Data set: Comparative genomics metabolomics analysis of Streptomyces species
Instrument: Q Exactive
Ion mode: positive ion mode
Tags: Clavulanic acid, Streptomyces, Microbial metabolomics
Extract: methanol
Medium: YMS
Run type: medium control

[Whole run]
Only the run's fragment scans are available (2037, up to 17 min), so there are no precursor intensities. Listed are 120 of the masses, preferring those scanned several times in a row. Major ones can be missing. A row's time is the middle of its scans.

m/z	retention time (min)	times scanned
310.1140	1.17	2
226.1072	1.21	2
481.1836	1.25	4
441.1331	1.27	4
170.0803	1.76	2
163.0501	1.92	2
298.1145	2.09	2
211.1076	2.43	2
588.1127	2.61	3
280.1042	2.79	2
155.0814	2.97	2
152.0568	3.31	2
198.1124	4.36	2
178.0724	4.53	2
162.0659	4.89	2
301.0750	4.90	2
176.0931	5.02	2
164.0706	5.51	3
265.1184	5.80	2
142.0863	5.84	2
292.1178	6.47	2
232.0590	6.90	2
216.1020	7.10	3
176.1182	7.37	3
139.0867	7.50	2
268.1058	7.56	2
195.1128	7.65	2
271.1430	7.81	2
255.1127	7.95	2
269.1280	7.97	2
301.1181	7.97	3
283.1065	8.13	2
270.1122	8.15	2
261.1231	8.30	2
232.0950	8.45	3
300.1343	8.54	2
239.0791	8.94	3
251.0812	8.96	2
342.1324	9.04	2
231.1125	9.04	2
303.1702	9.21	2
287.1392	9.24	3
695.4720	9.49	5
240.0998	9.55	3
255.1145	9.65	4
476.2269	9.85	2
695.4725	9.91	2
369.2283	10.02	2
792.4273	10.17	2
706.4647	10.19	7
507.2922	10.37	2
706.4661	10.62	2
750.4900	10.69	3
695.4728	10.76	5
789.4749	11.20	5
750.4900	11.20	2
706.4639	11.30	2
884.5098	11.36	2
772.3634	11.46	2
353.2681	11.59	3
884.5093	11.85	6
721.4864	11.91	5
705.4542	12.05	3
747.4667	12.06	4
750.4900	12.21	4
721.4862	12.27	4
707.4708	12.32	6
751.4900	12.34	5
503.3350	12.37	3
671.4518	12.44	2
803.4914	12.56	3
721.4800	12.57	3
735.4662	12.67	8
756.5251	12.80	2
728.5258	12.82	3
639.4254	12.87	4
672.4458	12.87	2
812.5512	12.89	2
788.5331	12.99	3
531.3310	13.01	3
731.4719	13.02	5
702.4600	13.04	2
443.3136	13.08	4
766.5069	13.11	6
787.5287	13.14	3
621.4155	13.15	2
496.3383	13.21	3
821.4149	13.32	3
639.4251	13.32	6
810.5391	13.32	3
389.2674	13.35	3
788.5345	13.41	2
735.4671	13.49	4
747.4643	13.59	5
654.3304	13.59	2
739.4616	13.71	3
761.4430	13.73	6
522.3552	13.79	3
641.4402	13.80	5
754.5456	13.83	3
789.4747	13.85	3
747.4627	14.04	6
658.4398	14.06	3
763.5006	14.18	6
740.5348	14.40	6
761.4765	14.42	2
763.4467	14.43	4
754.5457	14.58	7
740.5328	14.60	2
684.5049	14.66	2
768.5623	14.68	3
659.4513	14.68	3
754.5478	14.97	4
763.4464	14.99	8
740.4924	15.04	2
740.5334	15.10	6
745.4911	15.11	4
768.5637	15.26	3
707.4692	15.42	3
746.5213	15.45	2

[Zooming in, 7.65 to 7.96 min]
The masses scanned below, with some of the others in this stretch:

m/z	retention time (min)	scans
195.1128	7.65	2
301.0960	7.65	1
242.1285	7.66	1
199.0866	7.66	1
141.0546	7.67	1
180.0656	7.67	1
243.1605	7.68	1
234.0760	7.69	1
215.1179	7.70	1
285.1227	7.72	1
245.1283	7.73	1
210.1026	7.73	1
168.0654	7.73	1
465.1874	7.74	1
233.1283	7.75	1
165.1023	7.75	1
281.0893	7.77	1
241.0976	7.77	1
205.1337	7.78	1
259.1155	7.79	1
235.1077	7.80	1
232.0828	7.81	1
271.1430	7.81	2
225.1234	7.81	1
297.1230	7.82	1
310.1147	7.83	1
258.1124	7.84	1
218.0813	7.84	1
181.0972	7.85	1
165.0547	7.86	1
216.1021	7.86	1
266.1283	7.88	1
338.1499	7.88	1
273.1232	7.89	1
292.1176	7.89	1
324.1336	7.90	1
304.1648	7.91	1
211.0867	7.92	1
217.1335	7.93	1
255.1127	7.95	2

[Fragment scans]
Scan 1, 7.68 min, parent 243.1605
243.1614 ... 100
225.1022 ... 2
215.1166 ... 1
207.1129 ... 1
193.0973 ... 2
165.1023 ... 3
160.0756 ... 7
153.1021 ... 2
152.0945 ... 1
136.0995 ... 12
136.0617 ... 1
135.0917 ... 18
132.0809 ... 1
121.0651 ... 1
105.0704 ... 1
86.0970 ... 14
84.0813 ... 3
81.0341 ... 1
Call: Tentative composition C14H19N4+.
Fragment ions:
- 84.0813 = C5H10N+ loss of C9H9N3
- 86.0970 = C5H12N+ loss of C9H7N3
- 105.0704 = C8H9+ loss of C6H10N4
- 132.0809 = C9H10N+ loss of C5H9N3
- 135.0917 = C8H11N2+ loss of C6H8N2
- 136.0995 = C8H12N2+•
- 160.0756 = C8H8N4+•
- 243.1614 = precursor

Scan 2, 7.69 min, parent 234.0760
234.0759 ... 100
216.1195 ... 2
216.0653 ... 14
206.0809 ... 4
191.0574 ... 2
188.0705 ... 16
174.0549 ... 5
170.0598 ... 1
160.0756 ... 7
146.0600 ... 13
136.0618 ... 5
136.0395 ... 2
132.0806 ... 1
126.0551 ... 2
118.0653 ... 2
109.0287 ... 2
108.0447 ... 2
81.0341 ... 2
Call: Ion C12H12NO4+, likely [M+H]+ of C12H11NO4; structure open.
Fragment ions:
- 81.0341 = C5H5O+ loss of C7H7NO3
- 108.0447 = C6H6NO+ loss of C6H6O3
- 109.0287 = C6H5O2+ loss of C6H7NO2
- 118.0653 = C8H8N+ loss of C4H4O4
- 126.0551 = C6H8NO2+ loss of C6H4O2
- 132.0806 = C9H10N+ loss of C3H2O4
- 136.0395 = C7H6NO2+ loss of C5H6O2
- 146.0600 = C9H8NO+ loss of C3H4O3
- 160.0756 = C10H10NO+ loss of C2H2O3
- 170.0598 = C11H8NO+ loss of CH2O2 + H2O
- 174.0549 = C10H8NO2+ loss of C2H4O2
- 188.0705 = C11H10NO2+ loss of CH2O2
- 191.0574 = C10H9NO3+•
- 206.0809 = C11H12NO3+ loss of CO
- 216.0653 = C12H10NO3+ loss of H2O
- 234.0759 = precursor
Ranked candidates for C12H11NO4 [M+H]+:
- 5-(3,5-dihydroxyanilino)benzene-1,3-diol, Oc1cc(O)cc(Nc2cc(O)cc(O)c2)c1, p=0.07
- Cc1occc1C(=O)Nc1ccc(O)c(O)c1 (in silico), p=0.04
- other, p=0.89

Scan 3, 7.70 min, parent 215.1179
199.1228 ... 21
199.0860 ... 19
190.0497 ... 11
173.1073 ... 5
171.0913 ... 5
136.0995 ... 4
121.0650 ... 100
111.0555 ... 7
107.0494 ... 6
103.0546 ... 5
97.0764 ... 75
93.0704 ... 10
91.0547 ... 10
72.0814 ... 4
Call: Composition C13H15N2O+; not identified further. A better scan would help confirm this.
Fragment ions:
- 72.0814 = C4H10N+ loss of C9H5NO
- 91.0547 = C7H7+ loss of C6H8N2O
- 93.0704 = C7H9+ loss of C6H6N2O
- 97.0764 = C5H9N2+ loss of C8H6O
- 103.0546 = C8H7+ loss of C5H8N2O
- 107.0494 = C7H7O+ loss of C6H8N2
- 111.0555 = C5H7N2O+ loss of C8H8
- 121.0650 = C8H9O+ loss of C5H6N2
- 171.0913 = C11H11N2+ loss of C2H4O
- 173.1073 = C11H13N2+ loss of C2H2O
- 199.0860 = C12H11N2O+ loss of CH4

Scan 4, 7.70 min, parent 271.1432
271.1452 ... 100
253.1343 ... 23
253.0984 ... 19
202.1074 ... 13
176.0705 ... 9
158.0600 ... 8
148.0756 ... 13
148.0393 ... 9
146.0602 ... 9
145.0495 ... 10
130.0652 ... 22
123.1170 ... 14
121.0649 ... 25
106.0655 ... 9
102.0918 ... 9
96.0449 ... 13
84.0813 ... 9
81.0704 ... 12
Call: Precursor loses H2O to 253.1343. Candidate ion formulas, none certain: C16H19N2O2+, score 0.82. The first would be C16H18N2O2 as [M+H]+. Assuming C16H19N2O2+: fragments: 253.1343 C16H17N2O+, 176.0705 C10H10NO2+, 158.0600 C10H8NO+, 148.0756 C9H10NO+, 148.0393 C8H6NO2+, 146.0602 C9H8NO+, 130.0652 C9H8N+, 123.1170 C9H15+, 121.0649 C8H9O+, 106.0655 C7H8N+, 102.0918 C5H12NO+, 96.0449 C5H6NO+, 84.0813 C5H10N+, 81.0704 C6H9+. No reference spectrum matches.

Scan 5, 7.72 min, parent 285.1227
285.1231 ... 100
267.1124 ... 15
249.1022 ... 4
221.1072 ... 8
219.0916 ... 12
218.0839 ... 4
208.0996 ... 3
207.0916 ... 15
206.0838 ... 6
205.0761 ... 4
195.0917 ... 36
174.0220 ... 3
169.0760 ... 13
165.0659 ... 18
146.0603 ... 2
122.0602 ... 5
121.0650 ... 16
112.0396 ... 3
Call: Tentative composition C16H17N2O3+. A better scan would help confirm this.
Fragment ions:
- 112.0396 = C5H6NO2+ loss of C11H11NO
- 121.0650 = C8H9O+ loss of C8H8N2O2
- 122.0602 = C7H8NO+ loss of C9H9NO2
- 146.0603 = C9H8NO+ loss of C7H9NO2
- 165.0659 = C8H9N2O2+ loss of C8H8O
- 169.0760 = C11H9N2+ loss of C5H8O3
- 195.0917 = C13H11N2+ loss of C3H6O3
- 205.0761 = C14H9N2+
- 206.0838 = C14H10N2+•
- 207.0916 = C14H11N2+ loss of C2H6O3
- 218.0839 = C15H10N2+•
- 219.0916 = C15H11N2+
- 221.1072 = C15H13N2+ loss of CH2O2 + H2O
- 249.1022 = C16H13N2O+ loss of 2 H2O
- 267.1124 = C16H15N2O2+ loss of H2O
- 285.1231 = precursor

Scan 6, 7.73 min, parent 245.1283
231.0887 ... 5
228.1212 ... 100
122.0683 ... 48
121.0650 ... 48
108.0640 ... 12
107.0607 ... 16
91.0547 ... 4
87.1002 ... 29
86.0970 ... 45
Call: Tentative composition C14H17N2O2+. Much of the strong signal is not assigned to this ion.

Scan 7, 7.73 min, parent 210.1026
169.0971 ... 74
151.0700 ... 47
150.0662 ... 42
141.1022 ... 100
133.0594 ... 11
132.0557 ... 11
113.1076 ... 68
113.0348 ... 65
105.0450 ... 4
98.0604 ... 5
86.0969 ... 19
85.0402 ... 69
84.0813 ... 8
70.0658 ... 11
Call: Precursor loses C6H6 to 132.0557. By mass alone: 132.0557 C7H6N3+, 113.1076 C6H13N2+, 86.0969 C5H12N+, 84.0813 C5H10N+. No formula scored well. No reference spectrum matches.

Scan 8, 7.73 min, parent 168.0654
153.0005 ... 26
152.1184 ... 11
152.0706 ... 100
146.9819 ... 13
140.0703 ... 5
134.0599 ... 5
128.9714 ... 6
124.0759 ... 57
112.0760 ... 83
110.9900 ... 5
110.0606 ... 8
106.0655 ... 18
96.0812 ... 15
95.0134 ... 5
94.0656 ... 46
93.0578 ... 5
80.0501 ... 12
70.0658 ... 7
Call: Composition C8H10NO3+; not identified further.
Fragment ions:
- 70.0658 = C4H8N+ loss of C4H2O3
- 80.0501 = C5H6N+ loss of C3H4O3
- 94.0656 = C6H8N+ loss of C2H2O3
- 95.0134 = C5H3O2+ loss of C3H7NO
- 96.0812 = C6H10N+ loss of C2O3
- 106.0655 = C7H8N+ loss of CH2O3
- 110.0606 = C6H8NO+ loss of C2H2O2
- 112.0760 = C6H10NO+ loss of C2O2
- 124.0759 = C7H10NO+ loss of CO2
- 140.0703 = C7H10NO2+ loss of CO

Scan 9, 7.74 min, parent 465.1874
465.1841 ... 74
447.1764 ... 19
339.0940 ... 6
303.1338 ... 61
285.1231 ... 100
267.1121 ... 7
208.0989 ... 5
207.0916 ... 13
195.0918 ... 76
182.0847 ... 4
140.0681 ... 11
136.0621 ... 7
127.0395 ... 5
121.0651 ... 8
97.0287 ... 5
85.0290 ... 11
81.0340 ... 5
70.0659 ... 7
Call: By mass alone: 136.0621 C5H6N5+, 121.0651 C8H9O+, 97.0287 C5H5O2+, 85.0290 C4H5O2+. No formula scored well. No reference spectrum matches.

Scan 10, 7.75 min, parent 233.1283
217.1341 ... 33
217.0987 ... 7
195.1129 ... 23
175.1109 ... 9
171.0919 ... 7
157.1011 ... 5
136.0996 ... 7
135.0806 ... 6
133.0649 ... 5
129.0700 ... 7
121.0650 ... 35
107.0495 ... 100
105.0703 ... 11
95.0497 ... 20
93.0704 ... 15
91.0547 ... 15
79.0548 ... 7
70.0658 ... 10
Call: Tentative composition C13H17N2O2+.
Fragment ions:
- 70.0658 = C4H8N+ loss of C9H9NO2
- 79.0548 = C6H7+ loss of C7H10N2O2
- 91.0547 = C7H7+ loss of C6H10N2O2
- 93.0704 = C7H9+ loss of C6H8N2O2
- 95.0497 = C6H7O+ loss of C7H10N2O
- 105.0703 = C8H9+ loss of C5H8N2O2
- 107.0495 = C7H7O+ loss of C6H10N2O
- 121.0650 = C8H9O+ loss of C5H8N2O
- 129.0700 = C10H9+ loss of C3H8N2O2
- 133.0649 = C9H9O+ loss of C4H8N2O
- 135.0806 = C9H11O+ loss of C4H6N2O
- 157.1011 = C12H13+ loss of CH4N2O2
- 171.0919 = C11H11N2+ loss of C2H6O2
- 195.1129 = C10H15N2O2+ loss of C3H2

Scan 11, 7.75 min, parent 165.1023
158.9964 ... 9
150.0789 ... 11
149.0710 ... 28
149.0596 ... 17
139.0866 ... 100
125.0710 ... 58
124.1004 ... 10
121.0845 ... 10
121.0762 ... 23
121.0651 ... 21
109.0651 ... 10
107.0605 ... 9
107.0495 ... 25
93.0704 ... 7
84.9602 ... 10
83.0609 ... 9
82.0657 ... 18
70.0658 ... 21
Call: Tentative composition C9H13N2O+.
Fragment ions:
- 70.0658 = C4H8N+ loss of C5H5NO
- 82.0657 = C5H8N+ loss of C4H5NO
- 83.0609 = C4H7N2+ loss of C5H6O
- 93.0704 = C7H9+ loss of C2H4N2O
- 107.0495 = C7H7O+ loss of C2H6N2
- 107.0605 = C6H7N2+ loss of C3H6O
- 109.0651 = C7H9O+ loss of C2H4N2
- 121.0651 = C8H9O+ loss of CH4N2
- 121.0762 = C7H9N2+ loss of C2H4O
- 125.0710 = C6H9N2O+ loss of C3H4
- 139.0866 = C7H11N2O+ loss of C2H2
- 149.0710 = C8H9N2O+ loss of CH4
- 150.0789 = C8H10N2O+•

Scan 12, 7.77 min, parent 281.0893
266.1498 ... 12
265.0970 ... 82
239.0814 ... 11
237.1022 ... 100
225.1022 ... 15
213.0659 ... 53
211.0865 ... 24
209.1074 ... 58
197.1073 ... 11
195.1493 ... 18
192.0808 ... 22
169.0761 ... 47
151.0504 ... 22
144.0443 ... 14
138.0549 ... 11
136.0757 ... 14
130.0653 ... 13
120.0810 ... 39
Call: By mass alone: 138.0549 C7H8NO2+, 136.0757 C8H10NO+, 130.0653 C9H8N+, 120.0810 C8H10N+. No formula scored well. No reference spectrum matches.

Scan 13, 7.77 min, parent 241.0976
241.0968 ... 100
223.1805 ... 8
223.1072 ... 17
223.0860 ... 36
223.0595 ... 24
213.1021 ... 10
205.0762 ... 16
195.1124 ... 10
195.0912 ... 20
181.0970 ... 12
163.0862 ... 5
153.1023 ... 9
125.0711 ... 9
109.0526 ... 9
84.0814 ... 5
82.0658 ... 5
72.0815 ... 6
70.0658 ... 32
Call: Precursor loses CO to 213.1021, 2 H2O to 205.0762. By mass alone: 84.0814 C5H10N+, 82.0658 C5H8N+. No formula scored well. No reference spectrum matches.

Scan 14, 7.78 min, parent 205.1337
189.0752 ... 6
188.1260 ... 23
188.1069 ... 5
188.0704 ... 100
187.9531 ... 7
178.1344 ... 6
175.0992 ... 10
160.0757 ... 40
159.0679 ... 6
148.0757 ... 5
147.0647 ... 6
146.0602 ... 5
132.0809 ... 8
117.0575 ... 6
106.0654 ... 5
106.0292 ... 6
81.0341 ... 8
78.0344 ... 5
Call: Ion C12H17N2O+, likely [M+H]+ of C12H16N2O; structure open. Much of the strong signal is not assigned to this ion.

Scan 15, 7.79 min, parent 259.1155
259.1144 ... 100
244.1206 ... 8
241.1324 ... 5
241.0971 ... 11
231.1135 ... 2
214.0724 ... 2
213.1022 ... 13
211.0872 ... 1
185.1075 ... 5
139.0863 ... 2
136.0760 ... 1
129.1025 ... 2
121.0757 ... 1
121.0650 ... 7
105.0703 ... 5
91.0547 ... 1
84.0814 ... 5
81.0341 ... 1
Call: By mass alone: 136.0760 C8H10NO+, 129.1025 C6H13N2O+, 121.0757 C7H9N2+, 121.0650 C8H9O+, 105.0703 C8H9+, 91.0547 C7H7+, 84.0814 C5H10N+, 81.0341 C5H5O+. No formula scored well. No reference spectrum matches.

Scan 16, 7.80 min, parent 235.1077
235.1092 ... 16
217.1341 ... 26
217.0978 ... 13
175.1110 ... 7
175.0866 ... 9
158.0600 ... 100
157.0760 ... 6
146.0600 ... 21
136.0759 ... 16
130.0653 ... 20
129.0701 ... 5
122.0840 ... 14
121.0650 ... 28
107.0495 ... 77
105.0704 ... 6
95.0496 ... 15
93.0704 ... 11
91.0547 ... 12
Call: Ion C12H15N2O3+, likely [M+H]+ of C12H14N2O3; structure open.
Fragment ions:
- 91.0547 = C7H7+ loss of C5H8N2O3
- 93.0704 = C7H9+ loss of C5H6N2O3
- 95.0496 = C6H7O+ loss of C6H8N2O2
- 105.0704 = C8H9+ loss of C4H6N2O3
- 107.0495 = C7H7O+ loss of C5H8N2O2
- 121.0650 = C8H9O+ loss of C4H6N2O2
- 122.0840 = C7H10N2+•
- 129.0701 = C10H9+ loss of C2H6N2O3
- 130.0653 = C9H8N+ loss of C3H7NO3
- 136.0759 = C8H10NO+ loss of C4H5NO2
- 146.0600 = C9H8NO+ loss of C3H7NO2
- 157.0760 = C10H9N2+ loss of C2H6O3
- 158.0600 = C10H8NO+ loss of C2H7NO2
- 175.0866 = C10H11N2O+ loss of C2H4O2
- 217.0978 = C12H13N2O2+ loss of H2O
- 235.1092 = precursor

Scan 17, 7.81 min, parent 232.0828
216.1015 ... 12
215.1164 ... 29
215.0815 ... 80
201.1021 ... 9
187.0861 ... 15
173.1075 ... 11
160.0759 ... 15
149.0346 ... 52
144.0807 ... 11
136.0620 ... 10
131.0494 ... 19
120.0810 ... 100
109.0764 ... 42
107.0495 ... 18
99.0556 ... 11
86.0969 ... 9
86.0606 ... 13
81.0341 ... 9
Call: By mass alone: 136.0620 C5H6N5+, 109.0764 C6H9N2+, 99.0556 C4H7N2O+, 86.0969 C5H12N+, 86.0606 C4H8NO+, 81.0341 C5H5O+. No formula scored well. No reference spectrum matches.

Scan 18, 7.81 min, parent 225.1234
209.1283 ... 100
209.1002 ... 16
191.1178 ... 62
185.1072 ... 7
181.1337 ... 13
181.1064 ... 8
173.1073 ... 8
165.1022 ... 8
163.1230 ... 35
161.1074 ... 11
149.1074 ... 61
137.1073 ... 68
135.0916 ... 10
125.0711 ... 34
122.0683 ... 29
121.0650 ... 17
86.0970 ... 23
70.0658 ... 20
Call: Composition C11H17N2O3+; not identified further.
Fragment ions:
- 70.0658 = C4H8N+ loss of C7H9NO3
- 86.0970 = C5H12N+ loss of C6H5NO3
- 121.0650 = C8H9O+ loss of C3H8N2O2
- 125.0711 = C6H9N2O+ loss of C5H8O2
- 135.0916 = C8H11N2+ loss of C3H6O3
- 137.1073 = C8H13N2+ loss of C3H4O3
- 149.1074 = C9H13N2+ loss of C2H4O3
- 161.1074 = C10H13N2+ loss of CH2O2 + H2O
- 163.1230 = C10H15N2+ loss of CH2O3
- 165.1022 = C9H13N2O+ loss of C2H4O2
- 181.1337 = C10H17N2O+ loss of CO2

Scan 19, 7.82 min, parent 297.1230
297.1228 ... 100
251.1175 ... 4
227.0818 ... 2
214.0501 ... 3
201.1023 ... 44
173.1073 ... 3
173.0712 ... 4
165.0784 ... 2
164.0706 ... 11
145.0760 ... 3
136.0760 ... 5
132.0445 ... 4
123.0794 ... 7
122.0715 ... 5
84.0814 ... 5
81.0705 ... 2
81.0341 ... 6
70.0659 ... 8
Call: Tentative composition C17H17N2O3+.
Fragment ions:
- 70.0659 = C4H8N+
- 81.0341 = C5H5O+
- 81.0705 = C6H9+
- 84.0814 = C5H10N+
- 132.0445 = C8H6NO+ loss of C9H11NO2
- 136.0760 = C8H10NO+ loss of C9H7NO2
- 145.0760 = C9H9N2+ loss of C8H8O3
- 164.0706 = C9H10NO2+ loss of C8H7NO
- 173.0712 = C10H9N2O+ loss of C7H8O2
- 173.1073 = C11H13N2+ loss of C6H4O3
- 201.1023 = C12H13N2O+ loss of C5H4O2
- 214.0501 = C12H8NO3+ loss of C5H9N
- 227.0818 = C13H11N2O2+ loss of C4H6O
- 251.1175 = C16H15N2O+ loss of CH2O2
- 297.1228 = precursor

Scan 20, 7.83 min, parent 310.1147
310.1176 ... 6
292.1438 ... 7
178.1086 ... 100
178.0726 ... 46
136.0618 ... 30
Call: Tentatively CC(=O)Nc1ncnc2c1ncn2C1OC(CO)C(O)C1O (C12H15N5O5, [M+H]+). Class: Purine nucleosides.
Fragment ions:
- 136.0618 = C5H6N5+ loss of C7H10O5
- 178.0726 = C7H8N5O+ loss of C5H8O4
- 310.1176 = precursor
Ranked candidates for C12H15N5O5 [M+H]+:
- CC(=O)Nc1ncnc2c1ncn2C1OC(CO)C(O)C1O, p=0.64
- COc1ncnc2c(NC3OC(CO)C(O)C3O)ncnc12, p=0.10
- other, p=0.26

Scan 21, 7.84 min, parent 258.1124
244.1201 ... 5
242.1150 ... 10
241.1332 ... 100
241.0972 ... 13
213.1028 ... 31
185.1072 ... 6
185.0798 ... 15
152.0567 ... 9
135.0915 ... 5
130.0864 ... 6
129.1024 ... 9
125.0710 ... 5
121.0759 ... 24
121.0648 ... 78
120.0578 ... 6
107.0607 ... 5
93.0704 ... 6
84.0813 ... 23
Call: By mass alone: 135.0915 C8H11N2+, 129.1024 C6H13N2O+, 121.0759 C7H9N2+, 121.0648 C8H9O+, 107.0607 C6H7N2+, 93.0704 C7H9+, 84.0813 C5H10N+. No formula scored well. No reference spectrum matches.

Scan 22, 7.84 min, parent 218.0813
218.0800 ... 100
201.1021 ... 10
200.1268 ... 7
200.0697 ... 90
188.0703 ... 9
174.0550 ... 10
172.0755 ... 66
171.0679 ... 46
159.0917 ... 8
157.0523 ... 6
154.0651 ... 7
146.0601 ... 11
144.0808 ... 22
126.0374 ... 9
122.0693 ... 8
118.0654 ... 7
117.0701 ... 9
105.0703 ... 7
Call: Precursor loses CH2O2 to 172.0755, C2H2O3 to 144.0808. By mass alone: 172.0755 C11H10NO+, 144.0808 C10H10N+, 118.0654 C8H8N+, 117.0701 C9H9+, 105.0703 C8H9+. No formula scored well. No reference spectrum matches.

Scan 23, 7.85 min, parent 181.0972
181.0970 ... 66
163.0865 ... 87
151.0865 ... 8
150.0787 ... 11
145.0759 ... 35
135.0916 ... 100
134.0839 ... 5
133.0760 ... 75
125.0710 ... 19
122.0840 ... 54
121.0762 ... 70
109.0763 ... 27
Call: Composition C9H13N2O2+; not identified further.
Fragment ions:
- 109.0763 = C6H9N2+ loss of C3H4O2
- 121.0762 = C7H9N2+ loss of C2H4O2
- 122.0840 = C7H10N2+•
- 125.0710 = C6H9N2O+ loss of C3H4O
- 133.0760 = C8H9N2+ loss of CH4O2
- 135.0916 = C8H11N2+ loss of CH2O2
- 145.0759 = C9H9N2+ loss of 2 H2O
- 150.0787 = C8H10N2O+•
- 151.0865 = C8H11N2O+ loss of CH2O
- 163.0865 = C9H11N2O+ loss of H2O
- 181.0970 = precursor

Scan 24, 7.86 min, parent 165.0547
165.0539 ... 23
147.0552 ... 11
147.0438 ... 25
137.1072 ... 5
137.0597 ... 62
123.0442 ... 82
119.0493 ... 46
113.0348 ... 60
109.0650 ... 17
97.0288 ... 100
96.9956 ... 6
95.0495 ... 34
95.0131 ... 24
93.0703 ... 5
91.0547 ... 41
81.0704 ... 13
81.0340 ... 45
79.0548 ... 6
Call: Composition C9H9O3+; not identified further.
Fragment ions:
- 79.0548 = C6H7+ loss of C3H2O3
- 81.0340 = C5H5O+ loss of C4H4O2
- 81.0704 = C6H9+ loss of C3O3
- 91.0547 = C7H7+ loss of C2H2O3
- 93.0703 = C7H9+ loss of C2O3
- 95.0131 = C5H3O2+ loss of C4H6O
- 95.0495 = C6H7O+ loss of C3H2O2
- 97.0288 = C5H5O2+ loss of C4H4O
- 109.0650 = C7H9O+ loss of C2O2
- 119.0493 = C8H7O+ loss of CH2O2
- 123.0442 = C7H7O2+ loss of C2H2O
- 137.0597 = C8H9O2+ loss of CO
- 147.0438 = C9H7O2+ loss of H2O
- 165.0539 = precursor

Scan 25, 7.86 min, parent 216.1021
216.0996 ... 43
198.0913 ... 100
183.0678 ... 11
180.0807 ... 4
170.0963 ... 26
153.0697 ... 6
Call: Ion C13H14NO2+, likely [M+H]+ of C13H13NO2; structure open.
Fragment ions:
- 153.0697 = C12H9+ loss of CH5NO2
- 170.0963 = C12H12N+ loss of CH2O2
- 180.0807 = C13H10N+ loss of 2 H2O
- 183.0678 = C12H9NO+•
- 198.0913 = C13H12NO+ loss of H2O

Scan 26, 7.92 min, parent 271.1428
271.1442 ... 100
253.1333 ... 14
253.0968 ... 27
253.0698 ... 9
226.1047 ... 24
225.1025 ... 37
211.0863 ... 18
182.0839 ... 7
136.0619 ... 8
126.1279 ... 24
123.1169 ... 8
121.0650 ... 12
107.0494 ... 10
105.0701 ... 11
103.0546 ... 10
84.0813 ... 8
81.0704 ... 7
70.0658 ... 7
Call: Precursor loses H2O to 253.1333, C2H6O to 225.1025. By mass alone: 136.0619 C5H6N5+, 126.1279 C8H16N+, 123.1169 C9H15+, 121.0650 C8H9O+, 107.0494 C7H7O+, 105.0701 C8H9+, 103.0546 C8H7+, 84.0813 C5H10N+, 81.0704 C6H9+, 70.0658 C4H8N+. No formula scored well. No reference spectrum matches.

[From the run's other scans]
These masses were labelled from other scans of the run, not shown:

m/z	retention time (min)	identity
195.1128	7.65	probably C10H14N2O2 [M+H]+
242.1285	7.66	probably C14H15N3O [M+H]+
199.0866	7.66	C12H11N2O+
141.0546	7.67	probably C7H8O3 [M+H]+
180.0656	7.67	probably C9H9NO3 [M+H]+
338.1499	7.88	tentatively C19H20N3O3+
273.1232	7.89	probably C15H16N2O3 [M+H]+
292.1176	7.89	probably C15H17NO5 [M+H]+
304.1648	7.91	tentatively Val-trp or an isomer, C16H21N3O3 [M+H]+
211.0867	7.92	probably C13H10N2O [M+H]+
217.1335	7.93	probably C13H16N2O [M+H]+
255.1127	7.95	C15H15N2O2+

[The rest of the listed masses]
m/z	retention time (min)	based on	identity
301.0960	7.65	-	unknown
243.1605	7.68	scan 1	tentatively C14H19N4+
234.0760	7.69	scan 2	probably C12H11NO4 [M+H]+
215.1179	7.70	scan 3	probably C13H15N2O+
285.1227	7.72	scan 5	tentatively C16H17N2O3+
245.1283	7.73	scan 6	tentatively C14H17N2O2+ (the spectrum may be mixed)
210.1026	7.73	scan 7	unknown
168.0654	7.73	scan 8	C8H10NO3+
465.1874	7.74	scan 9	unknown
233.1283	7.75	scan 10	tentatively C13H17N2O2+
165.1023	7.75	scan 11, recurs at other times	tentatively C9H13N2O+ (perhaps background, or a peak's tail)
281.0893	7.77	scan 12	unknown
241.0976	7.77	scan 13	unknown
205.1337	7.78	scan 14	probably C12H16N2O [M+H]+ (the spectrum may be mixed)
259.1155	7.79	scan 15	unknown
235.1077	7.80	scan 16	probably C12H14N2O3 [M+H]+
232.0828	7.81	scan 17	unknown
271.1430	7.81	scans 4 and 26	unknown
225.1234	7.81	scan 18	C11H17N2O3+
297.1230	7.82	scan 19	tentatively C17H17N2O3+
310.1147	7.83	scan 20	tentatively CC(=O)Nc1ncnc2c1ncn2C1OC(CO)C(O)C1O, C12H15N5O5 [M+H]+
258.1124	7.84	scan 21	unknown
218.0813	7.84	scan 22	unknown
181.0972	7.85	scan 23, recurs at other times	C9H13N2O2+ (perhaps background, or a peak's tail)
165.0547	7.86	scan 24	C9H9O3+
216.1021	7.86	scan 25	probably C13H13NO2 [M+H]+
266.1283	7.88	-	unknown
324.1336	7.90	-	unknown